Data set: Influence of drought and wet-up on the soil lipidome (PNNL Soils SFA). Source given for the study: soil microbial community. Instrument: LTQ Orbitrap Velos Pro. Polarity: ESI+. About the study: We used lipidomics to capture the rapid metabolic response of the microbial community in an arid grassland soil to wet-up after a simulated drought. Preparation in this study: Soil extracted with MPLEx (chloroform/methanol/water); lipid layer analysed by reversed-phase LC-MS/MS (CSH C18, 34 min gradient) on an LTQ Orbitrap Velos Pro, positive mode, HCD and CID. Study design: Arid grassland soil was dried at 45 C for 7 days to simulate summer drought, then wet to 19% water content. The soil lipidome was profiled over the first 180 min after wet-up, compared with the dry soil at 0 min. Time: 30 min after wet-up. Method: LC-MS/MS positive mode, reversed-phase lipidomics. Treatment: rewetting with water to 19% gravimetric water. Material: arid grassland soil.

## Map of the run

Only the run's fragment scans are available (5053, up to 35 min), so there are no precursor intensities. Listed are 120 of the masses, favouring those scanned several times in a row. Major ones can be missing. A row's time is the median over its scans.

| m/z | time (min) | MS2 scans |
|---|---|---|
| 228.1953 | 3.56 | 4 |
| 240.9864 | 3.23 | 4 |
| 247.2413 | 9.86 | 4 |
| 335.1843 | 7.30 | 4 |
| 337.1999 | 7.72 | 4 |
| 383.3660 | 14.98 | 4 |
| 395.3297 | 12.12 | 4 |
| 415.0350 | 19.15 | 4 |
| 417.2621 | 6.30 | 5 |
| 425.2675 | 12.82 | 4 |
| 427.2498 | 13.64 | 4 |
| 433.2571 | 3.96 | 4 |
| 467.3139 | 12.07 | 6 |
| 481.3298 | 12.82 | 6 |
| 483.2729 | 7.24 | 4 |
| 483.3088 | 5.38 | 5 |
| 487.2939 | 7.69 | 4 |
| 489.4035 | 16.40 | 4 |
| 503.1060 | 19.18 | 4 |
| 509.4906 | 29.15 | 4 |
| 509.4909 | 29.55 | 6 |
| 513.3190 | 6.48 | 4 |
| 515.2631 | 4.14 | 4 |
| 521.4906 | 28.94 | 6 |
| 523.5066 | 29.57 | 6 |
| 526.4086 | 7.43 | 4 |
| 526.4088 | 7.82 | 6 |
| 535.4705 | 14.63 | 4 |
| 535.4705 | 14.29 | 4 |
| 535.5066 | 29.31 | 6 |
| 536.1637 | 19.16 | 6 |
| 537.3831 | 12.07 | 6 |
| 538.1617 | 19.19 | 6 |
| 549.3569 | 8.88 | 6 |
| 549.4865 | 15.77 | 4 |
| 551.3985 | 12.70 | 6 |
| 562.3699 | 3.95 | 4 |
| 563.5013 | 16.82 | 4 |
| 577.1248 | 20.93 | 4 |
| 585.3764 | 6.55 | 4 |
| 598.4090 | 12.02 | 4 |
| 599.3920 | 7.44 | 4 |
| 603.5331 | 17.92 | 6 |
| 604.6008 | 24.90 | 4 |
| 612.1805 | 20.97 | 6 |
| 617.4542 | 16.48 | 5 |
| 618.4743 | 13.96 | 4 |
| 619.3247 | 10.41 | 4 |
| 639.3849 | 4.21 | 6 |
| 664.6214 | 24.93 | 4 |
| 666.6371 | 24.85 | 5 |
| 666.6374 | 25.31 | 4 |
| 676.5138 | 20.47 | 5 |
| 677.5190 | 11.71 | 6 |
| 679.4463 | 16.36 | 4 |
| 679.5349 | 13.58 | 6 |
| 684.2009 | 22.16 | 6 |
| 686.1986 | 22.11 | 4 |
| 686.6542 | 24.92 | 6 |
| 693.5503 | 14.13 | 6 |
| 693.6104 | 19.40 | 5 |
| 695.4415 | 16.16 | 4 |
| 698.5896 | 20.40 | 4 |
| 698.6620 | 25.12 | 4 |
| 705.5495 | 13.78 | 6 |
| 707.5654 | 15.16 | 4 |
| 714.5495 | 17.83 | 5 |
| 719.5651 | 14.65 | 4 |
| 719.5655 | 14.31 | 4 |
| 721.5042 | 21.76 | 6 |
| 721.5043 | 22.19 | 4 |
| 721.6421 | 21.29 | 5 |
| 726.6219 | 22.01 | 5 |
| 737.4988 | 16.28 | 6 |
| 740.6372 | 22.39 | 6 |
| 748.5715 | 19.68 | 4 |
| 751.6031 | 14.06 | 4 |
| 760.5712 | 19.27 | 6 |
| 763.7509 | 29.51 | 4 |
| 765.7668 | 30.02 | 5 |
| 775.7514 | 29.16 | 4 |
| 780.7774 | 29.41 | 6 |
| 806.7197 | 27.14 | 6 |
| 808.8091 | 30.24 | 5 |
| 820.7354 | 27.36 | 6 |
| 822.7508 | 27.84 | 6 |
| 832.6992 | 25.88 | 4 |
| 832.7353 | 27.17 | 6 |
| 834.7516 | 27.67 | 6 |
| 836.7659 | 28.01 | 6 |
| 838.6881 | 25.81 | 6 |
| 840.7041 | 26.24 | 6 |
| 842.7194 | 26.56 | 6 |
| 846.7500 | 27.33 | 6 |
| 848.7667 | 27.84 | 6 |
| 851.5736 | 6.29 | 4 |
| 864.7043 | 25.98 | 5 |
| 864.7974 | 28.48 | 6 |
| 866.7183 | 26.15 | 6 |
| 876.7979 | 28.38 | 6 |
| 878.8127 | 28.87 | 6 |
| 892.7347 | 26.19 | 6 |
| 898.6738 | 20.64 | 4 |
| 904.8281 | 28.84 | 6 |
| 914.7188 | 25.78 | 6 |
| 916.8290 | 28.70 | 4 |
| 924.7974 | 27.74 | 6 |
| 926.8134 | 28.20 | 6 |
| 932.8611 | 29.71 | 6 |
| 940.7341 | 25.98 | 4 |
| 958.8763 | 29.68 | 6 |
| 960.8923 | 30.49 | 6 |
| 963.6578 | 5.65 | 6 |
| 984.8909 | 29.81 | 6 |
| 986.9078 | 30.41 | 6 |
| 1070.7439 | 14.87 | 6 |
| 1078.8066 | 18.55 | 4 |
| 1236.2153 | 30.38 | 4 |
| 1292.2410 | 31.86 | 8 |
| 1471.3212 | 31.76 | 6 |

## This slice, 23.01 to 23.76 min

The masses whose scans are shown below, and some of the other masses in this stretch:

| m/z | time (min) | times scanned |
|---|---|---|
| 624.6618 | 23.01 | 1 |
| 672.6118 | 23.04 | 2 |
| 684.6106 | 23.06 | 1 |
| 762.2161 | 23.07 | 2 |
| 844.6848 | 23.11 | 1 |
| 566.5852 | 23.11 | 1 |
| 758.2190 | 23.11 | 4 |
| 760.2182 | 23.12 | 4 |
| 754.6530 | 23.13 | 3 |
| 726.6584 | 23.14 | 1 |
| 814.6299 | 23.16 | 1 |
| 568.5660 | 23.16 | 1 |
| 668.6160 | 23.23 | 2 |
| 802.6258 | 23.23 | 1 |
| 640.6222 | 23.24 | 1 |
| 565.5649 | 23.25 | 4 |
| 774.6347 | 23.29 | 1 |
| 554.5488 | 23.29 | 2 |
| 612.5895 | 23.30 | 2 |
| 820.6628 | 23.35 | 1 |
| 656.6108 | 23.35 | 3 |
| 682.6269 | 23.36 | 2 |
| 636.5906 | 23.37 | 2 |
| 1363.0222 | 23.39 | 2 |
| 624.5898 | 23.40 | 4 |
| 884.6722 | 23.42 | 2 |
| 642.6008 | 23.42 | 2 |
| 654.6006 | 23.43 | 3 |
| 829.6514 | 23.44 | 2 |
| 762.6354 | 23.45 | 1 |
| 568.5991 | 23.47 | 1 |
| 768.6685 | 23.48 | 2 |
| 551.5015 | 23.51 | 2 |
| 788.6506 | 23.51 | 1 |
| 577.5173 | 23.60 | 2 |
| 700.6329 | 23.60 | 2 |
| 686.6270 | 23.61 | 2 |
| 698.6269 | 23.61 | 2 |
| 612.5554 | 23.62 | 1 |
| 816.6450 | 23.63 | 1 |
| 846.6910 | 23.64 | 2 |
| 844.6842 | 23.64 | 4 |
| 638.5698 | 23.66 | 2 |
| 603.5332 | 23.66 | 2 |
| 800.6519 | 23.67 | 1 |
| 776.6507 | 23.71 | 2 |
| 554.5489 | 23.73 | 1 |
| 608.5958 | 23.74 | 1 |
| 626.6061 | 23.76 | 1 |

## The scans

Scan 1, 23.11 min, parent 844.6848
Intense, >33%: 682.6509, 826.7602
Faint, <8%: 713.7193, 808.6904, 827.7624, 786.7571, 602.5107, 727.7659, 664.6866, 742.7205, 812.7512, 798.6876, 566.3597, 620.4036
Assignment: Ion formula probably C48H94NO10+. A better scan would help confirm this.

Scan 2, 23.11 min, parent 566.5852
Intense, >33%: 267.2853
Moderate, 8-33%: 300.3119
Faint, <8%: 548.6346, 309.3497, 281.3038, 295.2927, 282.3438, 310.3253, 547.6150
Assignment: Ion formula probably C37H76NO2+. A better scan would help confirm this. Much of the strong signal is not assigned to this ion.

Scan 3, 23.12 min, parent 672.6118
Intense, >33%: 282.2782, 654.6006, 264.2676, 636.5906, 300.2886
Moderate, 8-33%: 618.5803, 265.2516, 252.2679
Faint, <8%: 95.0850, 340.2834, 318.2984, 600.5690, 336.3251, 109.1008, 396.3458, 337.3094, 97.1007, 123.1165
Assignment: A weak lead: Cer 40:0;O5, C40H81NO6, [M+H]+. (p = 0.68).
Peak formulas, by exact mass: m/z 95.0850 C7H11+ | m/z 109.1008 C8H13+ | m/z 252.2679 C17H34N+ | m/z 264.2676 C18H34N+ | m/z 265.2516 C18H33O+ | m/z 282.2782 C18H36NO+ | m/z 300.2886 C18H38NO2+ | m/z 318.2984 C18H40NO3+ | m/z 336.3251 C22H42NO+ | m/z 340.2834 C20H38NO3+ | m/z 600.5690 C40H74NO2+ | m/z 618.5803 C40H76NO3+ (loss of 3 H2O) | m/z 636.5906 C40H78NO4+ (loss of 2 H2O) | m/z 654.6006 C40H80NO5+ (loss of H2O)

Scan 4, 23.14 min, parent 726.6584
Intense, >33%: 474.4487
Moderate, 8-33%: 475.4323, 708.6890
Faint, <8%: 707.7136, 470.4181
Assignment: Ion formula probably C44H88NO6+. (p = 0.71).
Peak formulas, by exact mass: m/z 474.4487 C28H60NO4+ | m/z 475.4323 C28H59O5+

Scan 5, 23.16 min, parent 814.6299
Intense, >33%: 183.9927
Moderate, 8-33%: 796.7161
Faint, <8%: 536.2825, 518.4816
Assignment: Ion formula probably C46H89NO8P+. A better scan would help confirm this.

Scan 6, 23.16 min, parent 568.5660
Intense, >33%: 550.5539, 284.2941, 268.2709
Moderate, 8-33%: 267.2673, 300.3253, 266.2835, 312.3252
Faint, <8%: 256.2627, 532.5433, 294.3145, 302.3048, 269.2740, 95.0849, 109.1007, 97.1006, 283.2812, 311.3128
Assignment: Probably Cer 36:0;O2, C36H73NO3, as [M+H]+. (p = 0.89).
Peak formulas, by exact mass: m/z 256.2627 C16H34NO+ | m/z 266.2835 C18H36N+ | m/z 267.2673 C18H35O+ | m/z 284.2941 C18H38NO+ | m/z 294.3145 C20H40N+ | m/z 300.3253 C19H42NO+ | m/z 302.3048 C18H40NO2+ | m/z 312.3252 C20H42NO+ | m/z 532.5433 C36H70NO+ (loss of 2 H2O) | m/z 550.5539 C36H72NO2+ (loss of H2O)

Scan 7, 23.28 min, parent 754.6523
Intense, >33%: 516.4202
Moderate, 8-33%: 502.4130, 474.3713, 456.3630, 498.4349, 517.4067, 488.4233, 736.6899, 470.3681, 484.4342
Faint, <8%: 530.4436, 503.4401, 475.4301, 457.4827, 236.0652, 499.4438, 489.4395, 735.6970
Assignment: The ion is C45H88NO7+.

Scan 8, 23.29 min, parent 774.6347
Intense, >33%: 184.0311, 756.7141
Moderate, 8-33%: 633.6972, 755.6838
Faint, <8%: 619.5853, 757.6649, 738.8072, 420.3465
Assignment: Probably PE O-39:1, C44H88NO7P, as [M+H]+. A better scan would help confirm this. (p = 0.80)

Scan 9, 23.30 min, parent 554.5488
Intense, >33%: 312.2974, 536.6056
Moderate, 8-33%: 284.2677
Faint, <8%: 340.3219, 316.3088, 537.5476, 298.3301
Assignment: The ion is C35H72NO3+. A better scan would help confirm this. Much of the strong signal is not assigned to this ion.

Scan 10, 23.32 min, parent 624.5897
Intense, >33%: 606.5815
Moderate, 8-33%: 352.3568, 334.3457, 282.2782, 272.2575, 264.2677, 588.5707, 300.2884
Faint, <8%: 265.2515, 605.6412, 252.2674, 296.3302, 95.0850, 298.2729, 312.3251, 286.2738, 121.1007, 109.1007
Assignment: The ion is C39H78NO4+. (p = 1.00).
Peak formulas, by exact mass: m/z 264.2677 C18H34N+ | m/z 265.2515 C18H33O+ | m/z 272.2575 C16H34NO2+ | m/z 282.2782 C18H36NO+ | m/z 300.2884 C18H38NO2+ | m/z 334.3457 C23H44N+ | m/z 352.3568 C23H46NO+ | m/z 588.5707 C39H74NO2+ (loss of 2 H2O) | m/z 606.5815 C39H76NO3+ (loss of H2O)

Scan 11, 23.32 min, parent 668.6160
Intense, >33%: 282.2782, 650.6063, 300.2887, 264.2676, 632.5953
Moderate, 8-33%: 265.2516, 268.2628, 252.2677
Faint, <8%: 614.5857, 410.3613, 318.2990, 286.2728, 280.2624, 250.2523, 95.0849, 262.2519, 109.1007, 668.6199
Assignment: [M+H]+ of Cer 41:1;O4, C41H81NO5. (p = 0.98).
Peak formulas, by exact mass: m/z 95.0849 C7H11+ | m/z 109.1007 C8H13+ | m/z 250.2523 C17H32N+ | m/z 252.2677 C17H34N+ | m/z 262.2519 C18H32N+ | m/z 264.2676 C18H34N+ | m/z 265.2516 C18H33O+ | m/z 268.2628 C17H34NO+ | m/z 280.2624 C18H34NO+ | m/z 282.2782 C18H36NO+ | m/z 286.2728 C17H36NO2+ | m/z 300.2887 C18H38NO2+ | m/z 318.2990 C18H40NO3+ | m/z 410.3613 C25H48NO3+ | m/z 614.5857 C41H76NO2+ (loss of 3 H2O) | m/z 632.5953 C41H78NO3+ (loss of 2 H2O) | m/z 650.6063 C41H80NO4+ (loss of H2O) | m/z 668.6199 C41H82NO5+ (precursor)

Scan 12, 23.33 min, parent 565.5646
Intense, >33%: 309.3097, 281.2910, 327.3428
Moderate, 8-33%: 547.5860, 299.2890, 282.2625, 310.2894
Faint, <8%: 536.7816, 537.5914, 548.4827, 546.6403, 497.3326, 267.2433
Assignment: The ion is C36H73N2O2+. A better scan would help confirm this. Much of the strong signal is not assigned to this ion.

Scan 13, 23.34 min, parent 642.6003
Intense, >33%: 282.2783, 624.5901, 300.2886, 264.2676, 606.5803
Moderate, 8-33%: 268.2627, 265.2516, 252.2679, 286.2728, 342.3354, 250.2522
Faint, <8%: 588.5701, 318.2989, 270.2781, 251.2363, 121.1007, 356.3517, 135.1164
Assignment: [M+H]+ of Cer 39:0;O4, C39H79NO5. (p = 0.92).
Peak formulas, by exact mass: m/z 250.2522 C17H32N+ | m/z 252.2679 C17H34N+ | m/z 264.2676 C18H34N+ | m/z 265.2516 C18H33O+ | m/z 268.2627 C17H34NO+ | m/z 282.2783 C18H36NO+ | m/z 286.2728 C17H36NO2+ | m/z 300.2886 C18H38NO2+ | m/z 318.2989 C18H40NO3+ | m/z 342.3354 C21H44NO2+ | m/z 588.5701 C39H74NO2+ (loss of 3 H2O) | m/z 606.5803 C39H76NO3+ (loss of 2 H2O) | m/z 624.5901 C39H78NO4+ (loss of H2O)

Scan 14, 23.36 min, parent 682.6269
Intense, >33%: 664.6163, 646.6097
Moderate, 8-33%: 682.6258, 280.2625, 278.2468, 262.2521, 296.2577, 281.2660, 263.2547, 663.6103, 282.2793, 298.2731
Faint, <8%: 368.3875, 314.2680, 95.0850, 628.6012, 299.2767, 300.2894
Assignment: Neutral losses: H2O to 664.6163. Fragments with one fitting formula: 95.0850 C7H11+.

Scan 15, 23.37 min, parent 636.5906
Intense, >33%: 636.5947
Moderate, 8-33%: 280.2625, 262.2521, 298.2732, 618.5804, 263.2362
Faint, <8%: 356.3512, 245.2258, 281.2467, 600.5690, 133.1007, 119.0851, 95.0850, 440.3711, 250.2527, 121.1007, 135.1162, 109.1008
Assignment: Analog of Cer 40:2;O2; mass difference +15.9949, +O. Ion C40H78NO4+, neutral C40H77NO4. Suggests an extra oxygen (hydroxylated or oxidized form). Treat the relationship as a lead only.
Peak formulas, by exact mass: m/z 95.0850 C7H11+ | m/z 109.1008 C8H13+ | m/z 119.0851 C9H11+ | m/z 121.1007 C9H13+ | m/z 133.1007 C10H13+ | m/z 135.1162 C10H15+ | m/z 245.2258 C18H29+ | m/z 250.2527 C17H32N+ | m/z 262.2521 C18H32N+ | m/z 263.2362 C18H31O+ | m/z 280.2625 C18H34NO+ | m/z 298.2732 C18H36NO2+ | m/z 356.3512 C22H46NO2+ | m/z 600.5690 C40H74NO2+ (loss of 2 H2O) | m/z 618.5804 C40H76NO3+ (loss of H2O) | m/z 636.5947 C40H78NO4+ (precursor)

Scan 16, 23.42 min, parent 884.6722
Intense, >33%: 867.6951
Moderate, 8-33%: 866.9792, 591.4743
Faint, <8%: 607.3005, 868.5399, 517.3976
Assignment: The ion is C57H90NO6+. A better scan would help confirm this. Much of the strong signal is not assigned to this ion.

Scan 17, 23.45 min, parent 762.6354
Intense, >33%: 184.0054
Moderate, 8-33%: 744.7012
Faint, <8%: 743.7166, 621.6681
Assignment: Ion formula probably C43H89NO7P+. A better scan would help confirm this. Much of the strong signal is not assigned to this ion.

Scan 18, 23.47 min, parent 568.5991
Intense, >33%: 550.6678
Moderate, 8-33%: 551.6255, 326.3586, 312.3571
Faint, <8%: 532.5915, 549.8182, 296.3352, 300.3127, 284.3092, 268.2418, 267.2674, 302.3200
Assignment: Reads as inorganic or metal-containing ion. A better scan would help confirm this. (p = 0.71)

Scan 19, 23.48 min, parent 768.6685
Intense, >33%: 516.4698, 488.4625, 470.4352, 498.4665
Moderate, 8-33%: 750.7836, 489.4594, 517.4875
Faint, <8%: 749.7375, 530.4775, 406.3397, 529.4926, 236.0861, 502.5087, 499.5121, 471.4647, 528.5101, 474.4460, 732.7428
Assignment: The ion is C46H90NO7+. A better scan would help confirm this.

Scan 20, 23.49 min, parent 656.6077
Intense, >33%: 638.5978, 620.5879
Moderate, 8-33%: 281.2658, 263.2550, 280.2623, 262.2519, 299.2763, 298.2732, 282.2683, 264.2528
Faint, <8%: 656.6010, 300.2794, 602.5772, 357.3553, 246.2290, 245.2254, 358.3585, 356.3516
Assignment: Ion formula probably C40H80NO5+. The selected precursor is its M+2 isotope peak.

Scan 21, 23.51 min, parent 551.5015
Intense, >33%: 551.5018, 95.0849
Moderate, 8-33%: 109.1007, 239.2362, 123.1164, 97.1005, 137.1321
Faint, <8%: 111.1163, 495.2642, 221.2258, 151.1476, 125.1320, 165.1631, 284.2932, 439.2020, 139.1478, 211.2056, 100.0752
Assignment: The ion is C35H67O4+. (p = 1.00).
Peak formulas, by exact mass: m/z 95.0849 C7H11+ | m/z 97.1005 C7H13+ | m/z 109.1007 C8H13+ | m/z 111.1163 C8H15+ | m/z 123.1164 C9H15+ | m/z 125.1320 C9H17+ | m/z 137.1321 C10H17+ | m/z 151.1476 C11H19+ | m/z 165.1631 C12H21+ | m/z 221.2258 C16H29+ | m/z 239.2362 C16H31O+ | m/z 551.5018 C35H67O4+ (precursor)

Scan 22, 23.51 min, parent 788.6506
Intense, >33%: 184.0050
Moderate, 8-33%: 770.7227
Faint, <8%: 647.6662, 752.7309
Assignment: Ion formula probably C45H91NO7P+. A better scan would help confirm this. Much of the strong signal is not assigned to this ion.

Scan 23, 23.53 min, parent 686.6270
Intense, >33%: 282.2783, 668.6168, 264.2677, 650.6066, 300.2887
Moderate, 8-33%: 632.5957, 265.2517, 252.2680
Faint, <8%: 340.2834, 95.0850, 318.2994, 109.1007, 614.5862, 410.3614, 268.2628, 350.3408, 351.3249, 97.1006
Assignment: A weak lead: Cer 41:0;O5, C41H83NO6, [M+H]+. (p = 0.78).
Peak formulas, by exact mass: m/z 95.0850 C7H11+ | m/z 109.1007 C8H13+ | m/z 252.2680 C17H34N+ | m/z 264.2677 C18H34N+ | m/z 265.2517 C18H33O+ | m/z 282.2783 C18H36NO+ | m/z 300.2887 C18H38NO2+ | m/z 318.2994 C18H40NO3+ | m/z 340.2834 C20H38NO3+ | m/z 614.5862 C41H76NO2+ | m/z 632.5957 C41H78NO3+ (loss of 3 H2O) | m/z 650.6066 C41H80NO4+ (loss of 2 H2O) | m/z 668.6168 C41H82NO5+ (loss of H2O)

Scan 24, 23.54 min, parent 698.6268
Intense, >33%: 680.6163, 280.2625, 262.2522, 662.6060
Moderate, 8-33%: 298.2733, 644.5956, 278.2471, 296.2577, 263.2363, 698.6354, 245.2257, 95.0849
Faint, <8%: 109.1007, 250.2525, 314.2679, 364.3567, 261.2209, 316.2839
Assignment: C42H84NO6+; most likely C42H83NO6 as [M+H]+. No structure assigned. (p = 0.99). Likely class: Sphingolipids.
Peak formulas, by exact mass: m/z 95.0849 C7H11+ | m/z 109.1007 C8H13+ | m/z 245.2257 C18H29+ | m/z 250.2525 C17H32N+ | m/z 261.2209 C18H29O+ | m/z 262.2522 C18H32N+ | m/z 263.2363 C18H31O+ | m/z 278.2471 C18H32NO+ | m/z 280.2625 C18H34NO+ | m/z 296.2577 C18H34NO2+ | m/z 298.2733 C18H36NO2+ | m/z 314.2679 C18H36NO3+ | m/z 316.2839 C18H38NO3+ | m/z 364.3567 C24H46NO+ | m/z 644.5956 C42H78NO3+ (loss of 3 H2O) | m/z 662.6060 C42H80NO4+ (loss of 2 H2O) | m/z 680.6163 C42H82NO5+ (loss of H2O)

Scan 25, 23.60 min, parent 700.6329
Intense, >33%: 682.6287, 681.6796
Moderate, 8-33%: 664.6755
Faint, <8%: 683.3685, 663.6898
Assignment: The ion is C42H84NO6+. The selected precursor is its M+2 isotope peak.

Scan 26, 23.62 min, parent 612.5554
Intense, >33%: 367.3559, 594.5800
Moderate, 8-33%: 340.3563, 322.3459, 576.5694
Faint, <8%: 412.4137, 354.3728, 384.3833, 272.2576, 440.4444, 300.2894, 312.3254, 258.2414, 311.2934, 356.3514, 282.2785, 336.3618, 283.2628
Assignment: Reads as inorganic or metal-containing ion. A better scan would help confirm this. (p = 0.78)

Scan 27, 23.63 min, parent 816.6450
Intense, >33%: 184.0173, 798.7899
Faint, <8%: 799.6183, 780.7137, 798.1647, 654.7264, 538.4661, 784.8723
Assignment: Ion formula probably C46H91NO8P+. A better scan would help confirm this.

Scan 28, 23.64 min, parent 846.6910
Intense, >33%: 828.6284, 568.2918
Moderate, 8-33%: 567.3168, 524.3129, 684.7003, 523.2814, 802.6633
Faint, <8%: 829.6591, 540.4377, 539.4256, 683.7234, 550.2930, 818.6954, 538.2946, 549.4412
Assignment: Ion formula probably C48H97NO8P+. A better scan would help confirm this. Much of the strong signal is not assigned to this ion.

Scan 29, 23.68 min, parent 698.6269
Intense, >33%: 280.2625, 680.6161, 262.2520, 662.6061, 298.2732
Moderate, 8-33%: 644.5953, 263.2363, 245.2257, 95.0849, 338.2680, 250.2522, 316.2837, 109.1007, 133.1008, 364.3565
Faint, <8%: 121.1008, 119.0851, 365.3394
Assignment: C42H84NO6+; most likely C42H83NO6 as [M+H]+. No structure assigned. (p = 0.99). Likely class: Sphingolipids.
Peak formulas, by exact mass: m/z 95.0849 C7H11+ | m/z 109.1007 C8H13+ | m/z 119.0851 C9H11+ | m/z 121.1008 C9H13+ | m/z 133.1008 C10H13+ | m/z 245.2257 C18H29+ | m/z 250.2522 C17H32N+ | m/z 262.2520 C18H32N+ | m/z 263.2363 C18H31O+ | m/z 280.2625 C18H34NO+ | m/z 298.2732 C18H36NO2+ | m/z 316.2837 C18H38NO3+ | m/z 338.2680 C20H36NO3+ | m/z 364.3565 C24H46NO+ | m/z 365.3394 C24H45O2+ | m/z 644.5953 C42H78NO3+ (loss of 3 H2O) | m/z 662.6061 C42H80NO4+ (loss of 2 H2O) | m/z 680.6161 C42H82NO5+ (loss of H2O)

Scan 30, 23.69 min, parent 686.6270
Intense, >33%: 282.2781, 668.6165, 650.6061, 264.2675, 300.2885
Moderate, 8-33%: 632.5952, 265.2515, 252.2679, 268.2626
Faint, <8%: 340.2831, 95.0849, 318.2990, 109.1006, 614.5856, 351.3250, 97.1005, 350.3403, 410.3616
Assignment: A weak lead: Cer 41:0;O5, C41H83NO6, [M+H]+. (p = 0.78).
Peak formulas, by exact mass: m/z 95.0849 C7H11+ | m/z 109.1006 C8H13+ | m/z 252.2679 C17H34N+ | m/z 264.2675 C18H34N+ | m/z 265.2515 C18H33O+ | m/z 268.2626 C17H34NO+ | m/z 282.2781 C18H36NO+ | m/z 300.2885 C18H38NO2+ | m/z 318.2990 C18H40NO3+ | m/z 340.2831 C20H38NO3+ | m/z 351.3250 C23H43O2+ | m/z 614.5856 C41H76NO2+ | m/z 632.5952 C41H78NO3+ (loss of 3 H2O) | m/z 650.6061 C41H80NO4+ (loss of 2 H2O) | m/z 668.6165 C41H82NO5+ (loss of H2O)

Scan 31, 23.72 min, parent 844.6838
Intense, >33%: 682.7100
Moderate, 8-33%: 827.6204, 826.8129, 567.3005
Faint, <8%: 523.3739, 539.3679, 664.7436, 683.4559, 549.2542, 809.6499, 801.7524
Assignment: Ion formula probably C48H94NO10+. A better scan would help confirm this.

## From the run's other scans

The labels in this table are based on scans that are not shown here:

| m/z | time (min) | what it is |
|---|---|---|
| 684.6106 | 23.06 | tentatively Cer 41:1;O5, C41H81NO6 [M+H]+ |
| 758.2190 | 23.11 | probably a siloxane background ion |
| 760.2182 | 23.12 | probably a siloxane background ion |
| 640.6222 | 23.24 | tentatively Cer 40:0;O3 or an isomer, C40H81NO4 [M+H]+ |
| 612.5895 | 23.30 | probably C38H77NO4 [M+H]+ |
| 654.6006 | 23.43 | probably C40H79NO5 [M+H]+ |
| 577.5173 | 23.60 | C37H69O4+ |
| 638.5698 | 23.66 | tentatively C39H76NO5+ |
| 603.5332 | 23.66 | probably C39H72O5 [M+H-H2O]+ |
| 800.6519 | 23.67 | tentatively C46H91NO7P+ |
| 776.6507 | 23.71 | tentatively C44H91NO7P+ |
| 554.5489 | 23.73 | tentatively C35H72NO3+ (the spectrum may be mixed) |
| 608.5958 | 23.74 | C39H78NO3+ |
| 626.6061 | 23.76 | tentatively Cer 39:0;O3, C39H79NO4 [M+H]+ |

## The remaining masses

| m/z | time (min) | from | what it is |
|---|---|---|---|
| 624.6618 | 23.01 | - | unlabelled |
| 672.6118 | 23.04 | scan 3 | tentatively Cer 40:0;O5, C40H81NO6 [M+H]+ |
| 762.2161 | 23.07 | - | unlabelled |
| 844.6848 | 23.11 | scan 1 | tentatively C48H94NO10+ |
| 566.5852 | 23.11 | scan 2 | tentatively C37H76NO2+ (the spectrum may be mixed) |
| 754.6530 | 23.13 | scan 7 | probably C45H88NO7+ |
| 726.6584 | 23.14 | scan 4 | tentatively C44H88NO6+ |
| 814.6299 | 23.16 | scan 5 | tentatively C46H89NO8P+ |
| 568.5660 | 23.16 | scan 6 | likely Cer 36:0;O2, C36H73NO3 [M+H]+ |
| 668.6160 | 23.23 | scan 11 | Cer 41:1;O4, C41H81NO5 [M+H]+ |
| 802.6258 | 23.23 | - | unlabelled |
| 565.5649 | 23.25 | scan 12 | probably C36H73N2O2+ (the spectrum may be mixed) |
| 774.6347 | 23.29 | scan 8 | likely PE O-39:1, C44H88NO7P [M+H]+ |
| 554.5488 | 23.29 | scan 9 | probably C35H72NO3+ (the spectrum may be mixed) |
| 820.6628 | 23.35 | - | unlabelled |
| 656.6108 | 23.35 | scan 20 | perhaps an isotope peak of C40H80NO5+ |
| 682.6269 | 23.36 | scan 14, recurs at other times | unlabelled (perhaps background, or a peak's tail) |
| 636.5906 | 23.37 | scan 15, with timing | probably [M+H-H2O]+ of the molecule that gives 654.6006 (C40H79NO5) |
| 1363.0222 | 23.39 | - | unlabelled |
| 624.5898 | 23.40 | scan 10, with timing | probably [M+H-H2O]+ of the molecule that gives 642.6008 (Cer 39:0;O4) |
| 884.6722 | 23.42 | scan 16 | probably C57H90NO6+ (the spectrum may be mixed) |
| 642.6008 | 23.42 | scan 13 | Cer 39:0;O4, C39H79NO5 [M+H]+ |
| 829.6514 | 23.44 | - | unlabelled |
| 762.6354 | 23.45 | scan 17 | tentatively C43H89NO7P+ (the spectrum may be mixed) |
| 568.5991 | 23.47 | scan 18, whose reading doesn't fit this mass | unlabelled |
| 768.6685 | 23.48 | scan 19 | probably C46H90NO7+ |
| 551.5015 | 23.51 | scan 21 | C35H67O4+ |
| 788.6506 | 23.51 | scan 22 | tentatively C45H91NO7P+ (the spectrum may be mixed) |
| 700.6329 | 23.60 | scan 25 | perhaps an isotope peak of C42H84NO6+ |
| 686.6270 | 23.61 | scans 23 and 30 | tentatively Cer 41:0;O5, C41H83NO6 [M+H]+ |
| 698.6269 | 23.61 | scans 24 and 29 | probably C42H83NO6 [M+H]+ |
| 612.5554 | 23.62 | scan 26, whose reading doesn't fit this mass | unlabelled |
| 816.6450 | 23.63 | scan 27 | tentatively C46H91NO8P+ |
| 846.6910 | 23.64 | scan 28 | tentatively C48H97NO8P+ (the spectrum may be mixed) |
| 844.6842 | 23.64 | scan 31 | tentatively C48H94NO10+ |

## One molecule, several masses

- At 23.42 min, 2 masses probably come from one molecule, Cer 39:0;O4 (C39H79NO5): 642.6008 [M+H]+ and 624.5898 [M+H-H2O]+.
- At 23.43 min, 2 masses probably come from one molecule, C40H79NO5: 654.6006 [M+H]+ and 636.5906 [M+H-H2O]+.